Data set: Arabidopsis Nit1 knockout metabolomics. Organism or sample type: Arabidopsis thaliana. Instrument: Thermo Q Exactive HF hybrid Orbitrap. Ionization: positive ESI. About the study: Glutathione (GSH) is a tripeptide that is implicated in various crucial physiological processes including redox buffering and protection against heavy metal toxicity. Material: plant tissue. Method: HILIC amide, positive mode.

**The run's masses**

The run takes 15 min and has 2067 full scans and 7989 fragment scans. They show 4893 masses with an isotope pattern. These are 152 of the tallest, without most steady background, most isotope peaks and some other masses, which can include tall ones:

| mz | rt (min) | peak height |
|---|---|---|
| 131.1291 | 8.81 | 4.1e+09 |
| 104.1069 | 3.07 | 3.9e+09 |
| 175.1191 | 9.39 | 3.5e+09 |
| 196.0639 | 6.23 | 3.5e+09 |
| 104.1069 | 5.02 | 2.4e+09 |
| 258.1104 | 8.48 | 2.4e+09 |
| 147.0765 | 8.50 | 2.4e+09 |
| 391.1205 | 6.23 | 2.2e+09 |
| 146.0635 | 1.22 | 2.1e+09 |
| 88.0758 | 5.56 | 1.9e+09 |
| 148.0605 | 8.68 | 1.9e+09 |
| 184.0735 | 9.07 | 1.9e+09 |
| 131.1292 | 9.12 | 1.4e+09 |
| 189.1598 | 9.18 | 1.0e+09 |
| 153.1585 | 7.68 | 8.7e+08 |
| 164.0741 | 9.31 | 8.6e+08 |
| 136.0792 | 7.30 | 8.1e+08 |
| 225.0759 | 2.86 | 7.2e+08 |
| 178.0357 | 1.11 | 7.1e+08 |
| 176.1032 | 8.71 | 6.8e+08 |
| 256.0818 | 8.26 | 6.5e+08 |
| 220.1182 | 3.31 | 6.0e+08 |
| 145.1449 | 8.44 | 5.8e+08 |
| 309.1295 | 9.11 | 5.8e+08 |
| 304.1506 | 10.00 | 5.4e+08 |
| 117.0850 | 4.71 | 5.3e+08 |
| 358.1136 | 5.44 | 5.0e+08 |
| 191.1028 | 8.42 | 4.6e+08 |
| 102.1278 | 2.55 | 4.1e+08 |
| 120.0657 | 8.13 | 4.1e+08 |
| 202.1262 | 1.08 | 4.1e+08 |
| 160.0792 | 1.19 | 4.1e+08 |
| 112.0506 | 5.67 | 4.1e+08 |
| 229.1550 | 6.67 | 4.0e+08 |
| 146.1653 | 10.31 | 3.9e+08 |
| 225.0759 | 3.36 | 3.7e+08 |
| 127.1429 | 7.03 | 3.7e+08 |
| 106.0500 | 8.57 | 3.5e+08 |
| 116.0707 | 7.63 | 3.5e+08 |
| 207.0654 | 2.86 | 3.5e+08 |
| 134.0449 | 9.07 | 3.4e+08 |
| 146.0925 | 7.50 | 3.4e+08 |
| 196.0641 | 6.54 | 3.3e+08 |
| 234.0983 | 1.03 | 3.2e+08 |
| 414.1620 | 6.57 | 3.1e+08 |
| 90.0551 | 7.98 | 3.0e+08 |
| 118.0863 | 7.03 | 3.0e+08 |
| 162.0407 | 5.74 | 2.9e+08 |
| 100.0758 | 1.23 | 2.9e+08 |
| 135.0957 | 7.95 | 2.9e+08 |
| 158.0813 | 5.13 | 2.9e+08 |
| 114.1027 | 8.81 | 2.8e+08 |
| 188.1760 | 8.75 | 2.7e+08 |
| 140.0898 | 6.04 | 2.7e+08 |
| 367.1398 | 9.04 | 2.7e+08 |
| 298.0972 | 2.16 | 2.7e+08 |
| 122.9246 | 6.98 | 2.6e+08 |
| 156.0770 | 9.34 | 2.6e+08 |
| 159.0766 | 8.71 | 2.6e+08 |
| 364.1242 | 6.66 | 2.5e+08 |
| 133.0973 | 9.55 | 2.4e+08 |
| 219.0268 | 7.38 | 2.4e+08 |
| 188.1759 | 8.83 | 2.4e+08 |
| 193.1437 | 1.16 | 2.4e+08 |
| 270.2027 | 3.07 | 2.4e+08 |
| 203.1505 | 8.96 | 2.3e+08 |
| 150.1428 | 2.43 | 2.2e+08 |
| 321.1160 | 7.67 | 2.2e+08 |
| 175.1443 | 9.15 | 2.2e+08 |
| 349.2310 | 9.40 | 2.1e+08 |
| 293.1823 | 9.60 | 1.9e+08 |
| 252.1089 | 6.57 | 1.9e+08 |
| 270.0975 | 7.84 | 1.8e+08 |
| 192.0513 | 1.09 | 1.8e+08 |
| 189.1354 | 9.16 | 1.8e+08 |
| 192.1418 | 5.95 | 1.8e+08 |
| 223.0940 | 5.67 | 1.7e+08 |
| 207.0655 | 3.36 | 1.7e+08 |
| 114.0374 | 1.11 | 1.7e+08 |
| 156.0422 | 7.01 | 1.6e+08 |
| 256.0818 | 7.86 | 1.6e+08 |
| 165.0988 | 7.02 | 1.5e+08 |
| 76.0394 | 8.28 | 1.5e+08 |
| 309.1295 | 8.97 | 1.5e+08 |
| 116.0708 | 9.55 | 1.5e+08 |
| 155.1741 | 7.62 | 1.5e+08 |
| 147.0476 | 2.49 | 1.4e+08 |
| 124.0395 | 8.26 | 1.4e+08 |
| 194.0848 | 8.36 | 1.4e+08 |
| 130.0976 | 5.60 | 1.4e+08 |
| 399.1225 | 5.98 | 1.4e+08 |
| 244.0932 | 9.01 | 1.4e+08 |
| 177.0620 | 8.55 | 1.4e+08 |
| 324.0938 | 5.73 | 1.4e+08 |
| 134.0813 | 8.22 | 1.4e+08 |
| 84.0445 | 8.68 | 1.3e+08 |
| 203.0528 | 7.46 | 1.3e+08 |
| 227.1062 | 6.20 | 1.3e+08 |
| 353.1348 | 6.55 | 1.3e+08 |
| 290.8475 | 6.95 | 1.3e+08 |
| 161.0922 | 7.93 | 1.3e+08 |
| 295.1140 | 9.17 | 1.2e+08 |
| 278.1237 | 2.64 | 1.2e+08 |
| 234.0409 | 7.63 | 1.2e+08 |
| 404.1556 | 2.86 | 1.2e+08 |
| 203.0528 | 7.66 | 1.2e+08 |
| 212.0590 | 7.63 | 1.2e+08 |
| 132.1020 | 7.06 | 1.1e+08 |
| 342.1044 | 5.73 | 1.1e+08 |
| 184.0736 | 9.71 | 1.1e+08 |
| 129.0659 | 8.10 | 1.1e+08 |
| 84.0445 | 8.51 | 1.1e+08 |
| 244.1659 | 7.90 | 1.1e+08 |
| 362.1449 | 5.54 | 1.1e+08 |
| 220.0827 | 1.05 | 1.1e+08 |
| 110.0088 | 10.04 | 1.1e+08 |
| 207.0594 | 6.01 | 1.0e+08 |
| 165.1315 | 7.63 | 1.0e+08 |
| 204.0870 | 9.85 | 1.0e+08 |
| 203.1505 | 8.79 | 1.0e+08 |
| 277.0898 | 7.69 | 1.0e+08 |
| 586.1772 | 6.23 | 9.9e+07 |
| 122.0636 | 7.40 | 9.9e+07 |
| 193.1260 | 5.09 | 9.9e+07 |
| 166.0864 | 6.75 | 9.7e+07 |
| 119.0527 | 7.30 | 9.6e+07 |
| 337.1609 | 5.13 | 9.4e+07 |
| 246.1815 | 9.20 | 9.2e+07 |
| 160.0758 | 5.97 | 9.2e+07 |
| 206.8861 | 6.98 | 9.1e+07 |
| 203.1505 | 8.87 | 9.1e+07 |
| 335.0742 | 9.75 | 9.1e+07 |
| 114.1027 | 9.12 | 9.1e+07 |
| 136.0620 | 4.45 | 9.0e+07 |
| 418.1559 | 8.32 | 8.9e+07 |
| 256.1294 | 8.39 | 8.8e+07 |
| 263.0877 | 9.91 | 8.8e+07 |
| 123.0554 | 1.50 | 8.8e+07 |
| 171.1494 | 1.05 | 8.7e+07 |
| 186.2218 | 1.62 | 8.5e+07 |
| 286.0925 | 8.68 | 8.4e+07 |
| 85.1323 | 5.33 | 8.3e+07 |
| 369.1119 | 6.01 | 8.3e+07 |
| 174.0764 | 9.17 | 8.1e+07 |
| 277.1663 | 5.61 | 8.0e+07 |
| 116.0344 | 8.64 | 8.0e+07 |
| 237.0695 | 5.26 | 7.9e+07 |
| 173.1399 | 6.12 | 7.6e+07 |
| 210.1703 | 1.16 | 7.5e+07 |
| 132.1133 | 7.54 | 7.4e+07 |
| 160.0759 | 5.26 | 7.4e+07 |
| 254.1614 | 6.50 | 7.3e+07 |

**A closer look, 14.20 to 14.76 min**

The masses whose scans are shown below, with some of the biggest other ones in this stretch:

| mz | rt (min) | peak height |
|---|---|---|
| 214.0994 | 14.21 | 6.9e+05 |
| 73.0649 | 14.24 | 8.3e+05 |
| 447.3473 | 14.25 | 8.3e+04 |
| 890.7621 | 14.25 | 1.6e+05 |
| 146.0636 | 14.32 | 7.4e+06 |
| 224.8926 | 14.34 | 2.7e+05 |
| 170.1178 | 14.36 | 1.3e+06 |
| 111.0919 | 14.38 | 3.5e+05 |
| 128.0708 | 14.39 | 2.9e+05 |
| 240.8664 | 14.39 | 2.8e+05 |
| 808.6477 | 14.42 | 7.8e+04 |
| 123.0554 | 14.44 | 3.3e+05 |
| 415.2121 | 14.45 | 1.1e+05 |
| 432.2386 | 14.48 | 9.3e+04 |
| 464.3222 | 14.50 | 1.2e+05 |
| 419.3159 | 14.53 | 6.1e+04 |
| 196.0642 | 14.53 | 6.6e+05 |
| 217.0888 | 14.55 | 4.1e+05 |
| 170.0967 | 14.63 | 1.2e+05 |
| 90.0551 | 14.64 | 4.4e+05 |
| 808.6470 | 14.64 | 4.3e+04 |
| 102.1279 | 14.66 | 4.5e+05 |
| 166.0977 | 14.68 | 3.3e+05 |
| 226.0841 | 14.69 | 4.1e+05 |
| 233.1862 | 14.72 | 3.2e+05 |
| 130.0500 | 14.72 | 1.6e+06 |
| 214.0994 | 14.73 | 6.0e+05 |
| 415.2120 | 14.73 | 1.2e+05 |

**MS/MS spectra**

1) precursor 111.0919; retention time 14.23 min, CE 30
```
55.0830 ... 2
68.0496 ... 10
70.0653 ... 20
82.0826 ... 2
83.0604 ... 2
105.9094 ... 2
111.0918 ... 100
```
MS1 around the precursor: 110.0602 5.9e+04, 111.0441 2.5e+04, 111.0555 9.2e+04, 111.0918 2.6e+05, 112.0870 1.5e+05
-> Composition C6H11N2+; not identified further. Estimated probability 1.00.
Peak formulas, by exact mass:
  111.0918 = C6H11N2+ precursor
  83.0604 = C4H7N2+ (C2H4 lost)
  70.0653 = C4H8N+ (C2H3N lost)
  68.0496 = C4H6N+ (C2H5N lost)

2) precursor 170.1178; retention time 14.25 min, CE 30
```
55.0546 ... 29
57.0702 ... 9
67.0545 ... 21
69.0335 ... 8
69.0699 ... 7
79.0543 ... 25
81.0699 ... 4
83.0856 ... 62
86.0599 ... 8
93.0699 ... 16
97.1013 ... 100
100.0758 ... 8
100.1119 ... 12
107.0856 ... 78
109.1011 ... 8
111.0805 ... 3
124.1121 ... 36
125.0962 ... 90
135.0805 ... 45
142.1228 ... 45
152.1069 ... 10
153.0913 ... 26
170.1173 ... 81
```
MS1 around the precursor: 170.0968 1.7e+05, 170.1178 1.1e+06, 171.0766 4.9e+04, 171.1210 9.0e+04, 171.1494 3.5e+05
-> Composition C9H16NO2+; not identified further. Estimated probability 1.00.
Peak formulas, by exact mass:
  170.1173 = C9H16NO2+ precursor
  153.0913 = C9H13O2+ (NH3 lost)
  152.1069 = C9H14NO+ (H2O lost)
  142.1228 = C8H16NO+ (CO lost)
  135.0805 = C9H11O+ (H2O + NH3 lost)
  125.0962 = C8H13O+ (CH3NO lost)
  124.1121 = C8H14N+ (CH2O2 lost)
  109.1011 = C8H13+ (CH3NO2 lost)
  107.0856 = C8H11+ (CH5NO2 lost)
  100.1119 = C6H14N+ (C3H2O2 lost)
  100.0758 = C5H10NO+ (C4H6O lost)
  97.1013 = C7H13+ (C2H3NO2 lost)
  93.0699 = C7H9+ (C2H7NO2 lost)
  86.0599 = C4H8NO+ (C5H8O lost)
  83.0856 = C6H11+ (C3H5NO2 lost)
  81.0699 = C6H9+ (C3H7NO2 lost)
  79.0543 = C6H7+ (C3H9NO2 lost)
  69.0699 = C5H9+
  69.0335 = C4H5O+
  67.0545 = C5H7+
  57.0702 = C4H9+
  55.0546 = C4H7+

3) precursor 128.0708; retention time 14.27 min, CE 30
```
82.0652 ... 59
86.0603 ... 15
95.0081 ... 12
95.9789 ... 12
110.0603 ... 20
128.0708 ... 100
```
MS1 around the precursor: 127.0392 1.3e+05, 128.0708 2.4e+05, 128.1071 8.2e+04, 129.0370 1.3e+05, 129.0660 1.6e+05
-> Ion C6H10NO2+, likely [M+H]+ of C6H9NO2; structure open. Estimated probability 0.85.
Peak formulas, by exact mass:
  128.0708 = C6H10NO2+ precursor
  110.0603 = C6H8NO+ (H2O lost)
  86.0603 = C4H8NO+ (C2H2O lost)
  82.0652 = C5H8N+ (CH2O2 lost)

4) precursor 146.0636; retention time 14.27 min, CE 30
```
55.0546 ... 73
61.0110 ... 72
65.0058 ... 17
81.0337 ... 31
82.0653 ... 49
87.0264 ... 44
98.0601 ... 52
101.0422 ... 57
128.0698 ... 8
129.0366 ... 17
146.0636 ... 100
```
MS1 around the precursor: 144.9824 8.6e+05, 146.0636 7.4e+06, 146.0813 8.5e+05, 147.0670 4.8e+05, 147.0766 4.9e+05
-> Composition C6H12NOS+; not identified further. Estimated probability 1.00. Likely class: Sulfoxides.
Peak formulas, by exact mass:
  146.0636 = C6H12NOS+ precursor
  129.0366 = C6H9OS+ (NH3 lost)
  101.0422 = C5H9S+ (CH3NO lost)
  98.0601 = C5H8NO+ (CH4S lost)
  87.0264 = C4H7S+ (C2H5NO lost)
  82.0653 = C5H8N+ (CH4OS lost)
  81.0337 = C5H5O+
  65.0058 = CH5OS+ (C5H7N lost)
  61.0110 = C2H5S+ (C4H7NO lost)
  55.0546 = C4H7+ (C2H5NOS lost)

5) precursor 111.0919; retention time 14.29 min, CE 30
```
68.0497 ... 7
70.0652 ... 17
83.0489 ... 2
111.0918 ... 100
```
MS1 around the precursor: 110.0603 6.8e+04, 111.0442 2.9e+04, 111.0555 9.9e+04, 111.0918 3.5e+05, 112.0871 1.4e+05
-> Composition C6H11N2+; not identified further. Estimated probability 0.99.
Peak formulas, by exact mass:
  111.0918 = C6H11N2+ precursor
  70.0652 = C4H8N+ (C2H3N lost)
  68.0497 = C4H6N+ (C2H5N lost)

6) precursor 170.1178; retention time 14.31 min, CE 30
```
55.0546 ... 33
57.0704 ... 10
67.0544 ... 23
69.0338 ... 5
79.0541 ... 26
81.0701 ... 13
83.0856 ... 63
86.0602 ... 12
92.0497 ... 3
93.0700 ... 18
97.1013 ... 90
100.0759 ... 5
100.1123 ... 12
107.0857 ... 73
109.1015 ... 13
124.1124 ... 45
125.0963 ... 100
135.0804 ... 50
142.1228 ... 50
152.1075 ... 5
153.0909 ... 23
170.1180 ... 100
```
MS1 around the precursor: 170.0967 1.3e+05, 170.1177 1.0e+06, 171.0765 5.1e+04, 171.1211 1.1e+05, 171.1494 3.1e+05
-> Composition C9H16NO2+; not identified further. Estimated probability 1.00.
Peak formulas, by exact mass:
  170.1180 = C9H16NO2+ precursor
  153.0909 = C9H13O2+ (NH3 lost)
  152.1075 = C9H14NO+ (H2O lost)
  142.1228 = C8H16NO+ (CO lost)
  135.0804 = C9H11O+ (H2O + NH3 lost)
  125.0963 = C8H13O+ (CH3NO lost)
  124.1124 = C8H14N+ (CH2O2 lost)
  109.1015 = C8H13+ (CH3NO2 lost)
  107.0857 = C8H11+ (CH5NO2 lost)
  100.1123 = C6H14N+ (C3H2O2 lost)
  100.0759 = C5H10NO+ (C4H6O lost)
  97.1013 = C7H13+ (C2H3NO2 lost)
  93.0700 = C7H9+ (C2H7NO2 lost)
  86.0602 = C4H8NO+ (C5H8O lost)
  83.0856 = C6H11+ (C3H5NO2 lost)
  81.0701 = C6H9+ (C3H7NO2 lost)
  79.0541 = C6H7+ (C3H9NO2 lost)
  69.0338 = C4H5O+
  67.0544 = C5H7+
  57.0704 = C4H9+
  55.0546 = C4H7+

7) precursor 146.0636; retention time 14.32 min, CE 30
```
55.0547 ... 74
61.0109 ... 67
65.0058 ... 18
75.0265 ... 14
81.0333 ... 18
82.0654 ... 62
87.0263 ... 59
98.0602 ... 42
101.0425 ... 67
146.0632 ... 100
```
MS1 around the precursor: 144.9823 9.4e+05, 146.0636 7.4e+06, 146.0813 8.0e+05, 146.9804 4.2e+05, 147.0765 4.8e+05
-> Composition C6H12NOS+; not identified further. Estimated probability 1.00. Likely class: Sulfoxides.
Peak formulas, by exact mass:
  146.0632 = C6H12NOS+ precursor
  101.0425 = C5H9S+ (CH3NO lost)
  98.0602 = C5H8NO+ (CH4S lost)
  87.0263 = C4H7S+ (C2H5NO lost)
  82.0654 = C5H8N+ (CH4OS lost)
  81.0333 = C5H5O+
  75.0265 = C3H7S+ (C3H5NO lost)
  65.0058 = CH5OS+ (C5H7N lost)
  61.0109 = C2H5S+ (C4H7NO lost)
  55.0547 = C4H7+ (C2H5NOS lost)

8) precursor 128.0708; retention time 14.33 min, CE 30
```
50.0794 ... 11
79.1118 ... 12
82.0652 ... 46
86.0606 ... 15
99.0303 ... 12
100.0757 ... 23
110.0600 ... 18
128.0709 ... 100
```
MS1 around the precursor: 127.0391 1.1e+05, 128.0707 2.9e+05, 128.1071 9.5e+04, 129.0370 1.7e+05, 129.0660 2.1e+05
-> Composition C6H10NO2+; not identified further. Estimated probability 1.00.
Peak formulas, by exact mass:
  128.0709 = C6H10NO2+ precursor
  110.0600 = C6H8NO+ (H2O lost)
  100.0757 = C5H10NO+ (CO lost)
  86.0606 = C4H8NO+ (C2H2O lost)
  82.0652 = C5H8N+ (CH2O2 lost)

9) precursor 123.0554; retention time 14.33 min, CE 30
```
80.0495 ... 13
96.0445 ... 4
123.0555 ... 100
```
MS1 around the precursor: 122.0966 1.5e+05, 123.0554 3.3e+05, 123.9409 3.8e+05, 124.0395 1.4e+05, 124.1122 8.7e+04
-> [M+H]+ of C6H6N2O: Nicotinamide, NC(=O)c1cccnc1. Estimated probability 0.93. Likely class: Pyridines and derivatives.
Peak formulas, by exact mass:
  123.0555 = C6H7N2O+ precursor
  96.0445 = C5H6NO+ (HCN lost)
  80.0495 = C5H6N+ (HNCO lost)
Ranked candidates for C6H6N2O [M+H]+:
  Nicotinamide, NC(=O)c1cccnc1: 93%
  Isonicotinamide, NC(=O)c1ccncc1: 4%
  something else: 3%

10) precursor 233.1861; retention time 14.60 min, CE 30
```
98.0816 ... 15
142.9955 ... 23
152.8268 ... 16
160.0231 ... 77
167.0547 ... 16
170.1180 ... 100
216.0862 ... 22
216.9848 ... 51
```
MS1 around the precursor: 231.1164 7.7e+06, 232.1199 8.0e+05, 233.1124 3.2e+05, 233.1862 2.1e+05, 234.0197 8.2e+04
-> Ion formula probably C11H25N2O3+. Much of the strong signal is not assigned to this ion. The spectrum may be mixed.

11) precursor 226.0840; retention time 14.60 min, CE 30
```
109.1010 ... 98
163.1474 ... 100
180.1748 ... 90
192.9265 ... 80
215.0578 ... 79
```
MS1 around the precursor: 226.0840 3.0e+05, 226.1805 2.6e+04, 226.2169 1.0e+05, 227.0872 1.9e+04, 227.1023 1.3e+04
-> Composition C9H17KNO3+; not identified further. This ion alone may not settle the call.

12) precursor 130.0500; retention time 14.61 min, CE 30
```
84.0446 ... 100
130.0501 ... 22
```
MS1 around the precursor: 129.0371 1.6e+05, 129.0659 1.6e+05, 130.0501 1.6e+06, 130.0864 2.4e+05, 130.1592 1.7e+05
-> Ion C5H8NO3+, likely [M+H]+ of C5H7NO3; structure open. Estimated probability 0.78.
Peak formulas, by exact mass:
  130.0501 = C5H8NO3+ precursor
  84.0446 = C4H6NO+ (CH2O2 lost)
Ranked candidates for C5H7NO3 [M+H]+:
  Pyroglutamic acid, O=C1CCC(C(=O)O)N1: 11%
  something else: 89%

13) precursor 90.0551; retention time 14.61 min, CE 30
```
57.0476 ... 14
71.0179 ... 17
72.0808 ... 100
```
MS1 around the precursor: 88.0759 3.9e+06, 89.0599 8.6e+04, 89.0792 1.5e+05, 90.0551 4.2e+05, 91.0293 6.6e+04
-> Ion formula probably C3H8NO2+. Much of the strong signal is not assigned to this ion.

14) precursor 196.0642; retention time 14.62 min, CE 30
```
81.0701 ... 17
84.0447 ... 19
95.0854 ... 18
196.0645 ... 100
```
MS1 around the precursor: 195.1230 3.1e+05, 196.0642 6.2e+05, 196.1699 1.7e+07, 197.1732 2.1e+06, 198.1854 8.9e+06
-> Likely MES, O=S(=O)(O)CCN1CCOCC1 (C6H13NO4S, [M+H]+). This scan alone may not settle the call. Estimated probability 0.88. The spectrum may be mixed.
Peak formulas, by exact mass:
  196.0645 = C6H14NO4S+ precursor
  84.0447 = C4H6NO+
  81.0701 = C6H9+
Ranked candidates for C6H13NO4S [M+H]+:
  MES, O=S(=O)(O)CCN1CCOCC1: 88%
  something else: 12%

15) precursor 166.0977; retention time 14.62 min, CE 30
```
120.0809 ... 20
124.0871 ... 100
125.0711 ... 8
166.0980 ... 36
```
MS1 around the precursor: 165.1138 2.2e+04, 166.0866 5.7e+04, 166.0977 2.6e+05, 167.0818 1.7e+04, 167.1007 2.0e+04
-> Ion C8H12N3O+, likely [M+H]+ of C8H11N3O; structure open. Estimated probability 0.86.
Peak formulas, by exact mass:
  166.0980 = C8H12N3O+ precursor
  125.0711 = C6H9N2O+ (C2H3N lost)
  124.0871 = C6H10N3+ (C2H2O lost)

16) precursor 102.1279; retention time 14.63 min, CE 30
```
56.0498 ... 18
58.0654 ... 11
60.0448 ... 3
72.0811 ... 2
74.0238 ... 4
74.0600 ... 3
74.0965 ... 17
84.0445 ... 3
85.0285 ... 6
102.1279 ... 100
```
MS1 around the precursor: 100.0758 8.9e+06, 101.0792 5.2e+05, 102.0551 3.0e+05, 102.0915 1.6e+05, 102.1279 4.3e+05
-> Composition C6H16N+; not identified further. The spectrum may be mixed.

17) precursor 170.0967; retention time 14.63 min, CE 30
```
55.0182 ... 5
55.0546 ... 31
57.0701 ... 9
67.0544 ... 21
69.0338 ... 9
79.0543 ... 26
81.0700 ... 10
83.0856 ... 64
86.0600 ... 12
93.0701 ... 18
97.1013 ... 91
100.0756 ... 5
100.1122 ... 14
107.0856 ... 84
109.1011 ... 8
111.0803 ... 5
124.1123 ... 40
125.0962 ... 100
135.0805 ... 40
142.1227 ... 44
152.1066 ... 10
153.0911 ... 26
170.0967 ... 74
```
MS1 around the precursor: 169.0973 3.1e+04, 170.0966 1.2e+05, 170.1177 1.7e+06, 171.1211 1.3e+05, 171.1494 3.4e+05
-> Ion formula probably C12H12N+. The call may need more than this one scan. The spectrum may be mixed.

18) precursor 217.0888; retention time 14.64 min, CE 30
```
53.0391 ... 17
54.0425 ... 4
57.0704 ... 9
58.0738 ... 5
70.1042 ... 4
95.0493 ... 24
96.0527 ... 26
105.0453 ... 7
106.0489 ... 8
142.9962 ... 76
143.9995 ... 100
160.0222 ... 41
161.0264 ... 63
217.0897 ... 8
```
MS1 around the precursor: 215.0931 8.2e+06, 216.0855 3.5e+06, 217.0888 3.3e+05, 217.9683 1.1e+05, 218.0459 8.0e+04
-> Probably not a sample metabolite as such: magnesium adduct ion, MgC4H16N3O4Na+. Estimated probability 0.55.

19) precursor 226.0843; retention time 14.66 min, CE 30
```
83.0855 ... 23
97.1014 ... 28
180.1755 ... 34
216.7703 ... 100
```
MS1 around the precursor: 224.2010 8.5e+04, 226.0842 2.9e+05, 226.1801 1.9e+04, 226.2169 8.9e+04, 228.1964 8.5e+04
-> Composition C9H17KNO3+; not identified further. This ion alone may not settle the call.

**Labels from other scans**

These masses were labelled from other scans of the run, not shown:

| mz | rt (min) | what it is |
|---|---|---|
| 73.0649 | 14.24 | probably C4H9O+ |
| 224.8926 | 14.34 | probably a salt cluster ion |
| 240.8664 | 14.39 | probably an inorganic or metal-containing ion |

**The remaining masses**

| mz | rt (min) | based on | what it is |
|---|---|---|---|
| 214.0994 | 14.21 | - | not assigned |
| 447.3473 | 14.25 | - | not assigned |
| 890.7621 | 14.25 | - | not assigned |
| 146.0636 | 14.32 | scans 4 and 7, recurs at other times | C6H12NOS+ (perhaps background, or a peak's tail) |
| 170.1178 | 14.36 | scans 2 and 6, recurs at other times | C9H16NO2+ (perhaps background, or a peak's tail) |
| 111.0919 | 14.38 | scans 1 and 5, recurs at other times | C6H11N2+ (perhaps background, or a peak's tail) |
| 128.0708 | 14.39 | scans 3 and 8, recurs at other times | probably C6H9NO2 [M+H]+ (perhaps background, or a peak's tail) |
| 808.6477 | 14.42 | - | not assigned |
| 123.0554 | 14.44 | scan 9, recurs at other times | Nicotinamide, C6H6N2O [M+H]+ (perhaps background, or a peak's tail) |
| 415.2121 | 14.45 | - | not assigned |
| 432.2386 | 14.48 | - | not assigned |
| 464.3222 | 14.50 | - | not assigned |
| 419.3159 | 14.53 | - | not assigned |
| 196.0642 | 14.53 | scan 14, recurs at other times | likely MES, C6H13NO4S [M+H]+ (the spectrum may be mixed), usually a lab contaminant (perhaps background, or a peak's tail) |
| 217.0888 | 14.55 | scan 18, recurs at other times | probably a magnesium adduct ion (perhaps background, or a peak's tail) |
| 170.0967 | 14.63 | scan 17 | tentatively C12H12N+ (the spectrum may be mixed) |
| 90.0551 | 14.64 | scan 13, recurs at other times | tentatively C3H8NO2+ (the spectrum may be mixed) (perhaps background, or a peak's tail) |
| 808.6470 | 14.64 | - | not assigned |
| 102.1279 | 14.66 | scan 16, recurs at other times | probably C6H16N+ (the spectrum may be mixed) (perhaps background, or a peak's tail) |
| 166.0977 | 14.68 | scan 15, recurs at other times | probably C8H11N3O [M+H]+ (perhaps background, or a peak's tail) |
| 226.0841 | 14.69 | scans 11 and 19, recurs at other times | probably C9H17KNO3+ (perhaps background, or a peak's tail) |
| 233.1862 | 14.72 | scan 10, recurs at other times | tentatively C11H25N2O3+ (the spectrum may be mixed) (perhaps background, or a peak's tail) |
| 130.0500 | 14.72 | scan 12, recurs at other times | probably C5H7NO3 [M+H]+ (perhaps background, or a peak's tail) |
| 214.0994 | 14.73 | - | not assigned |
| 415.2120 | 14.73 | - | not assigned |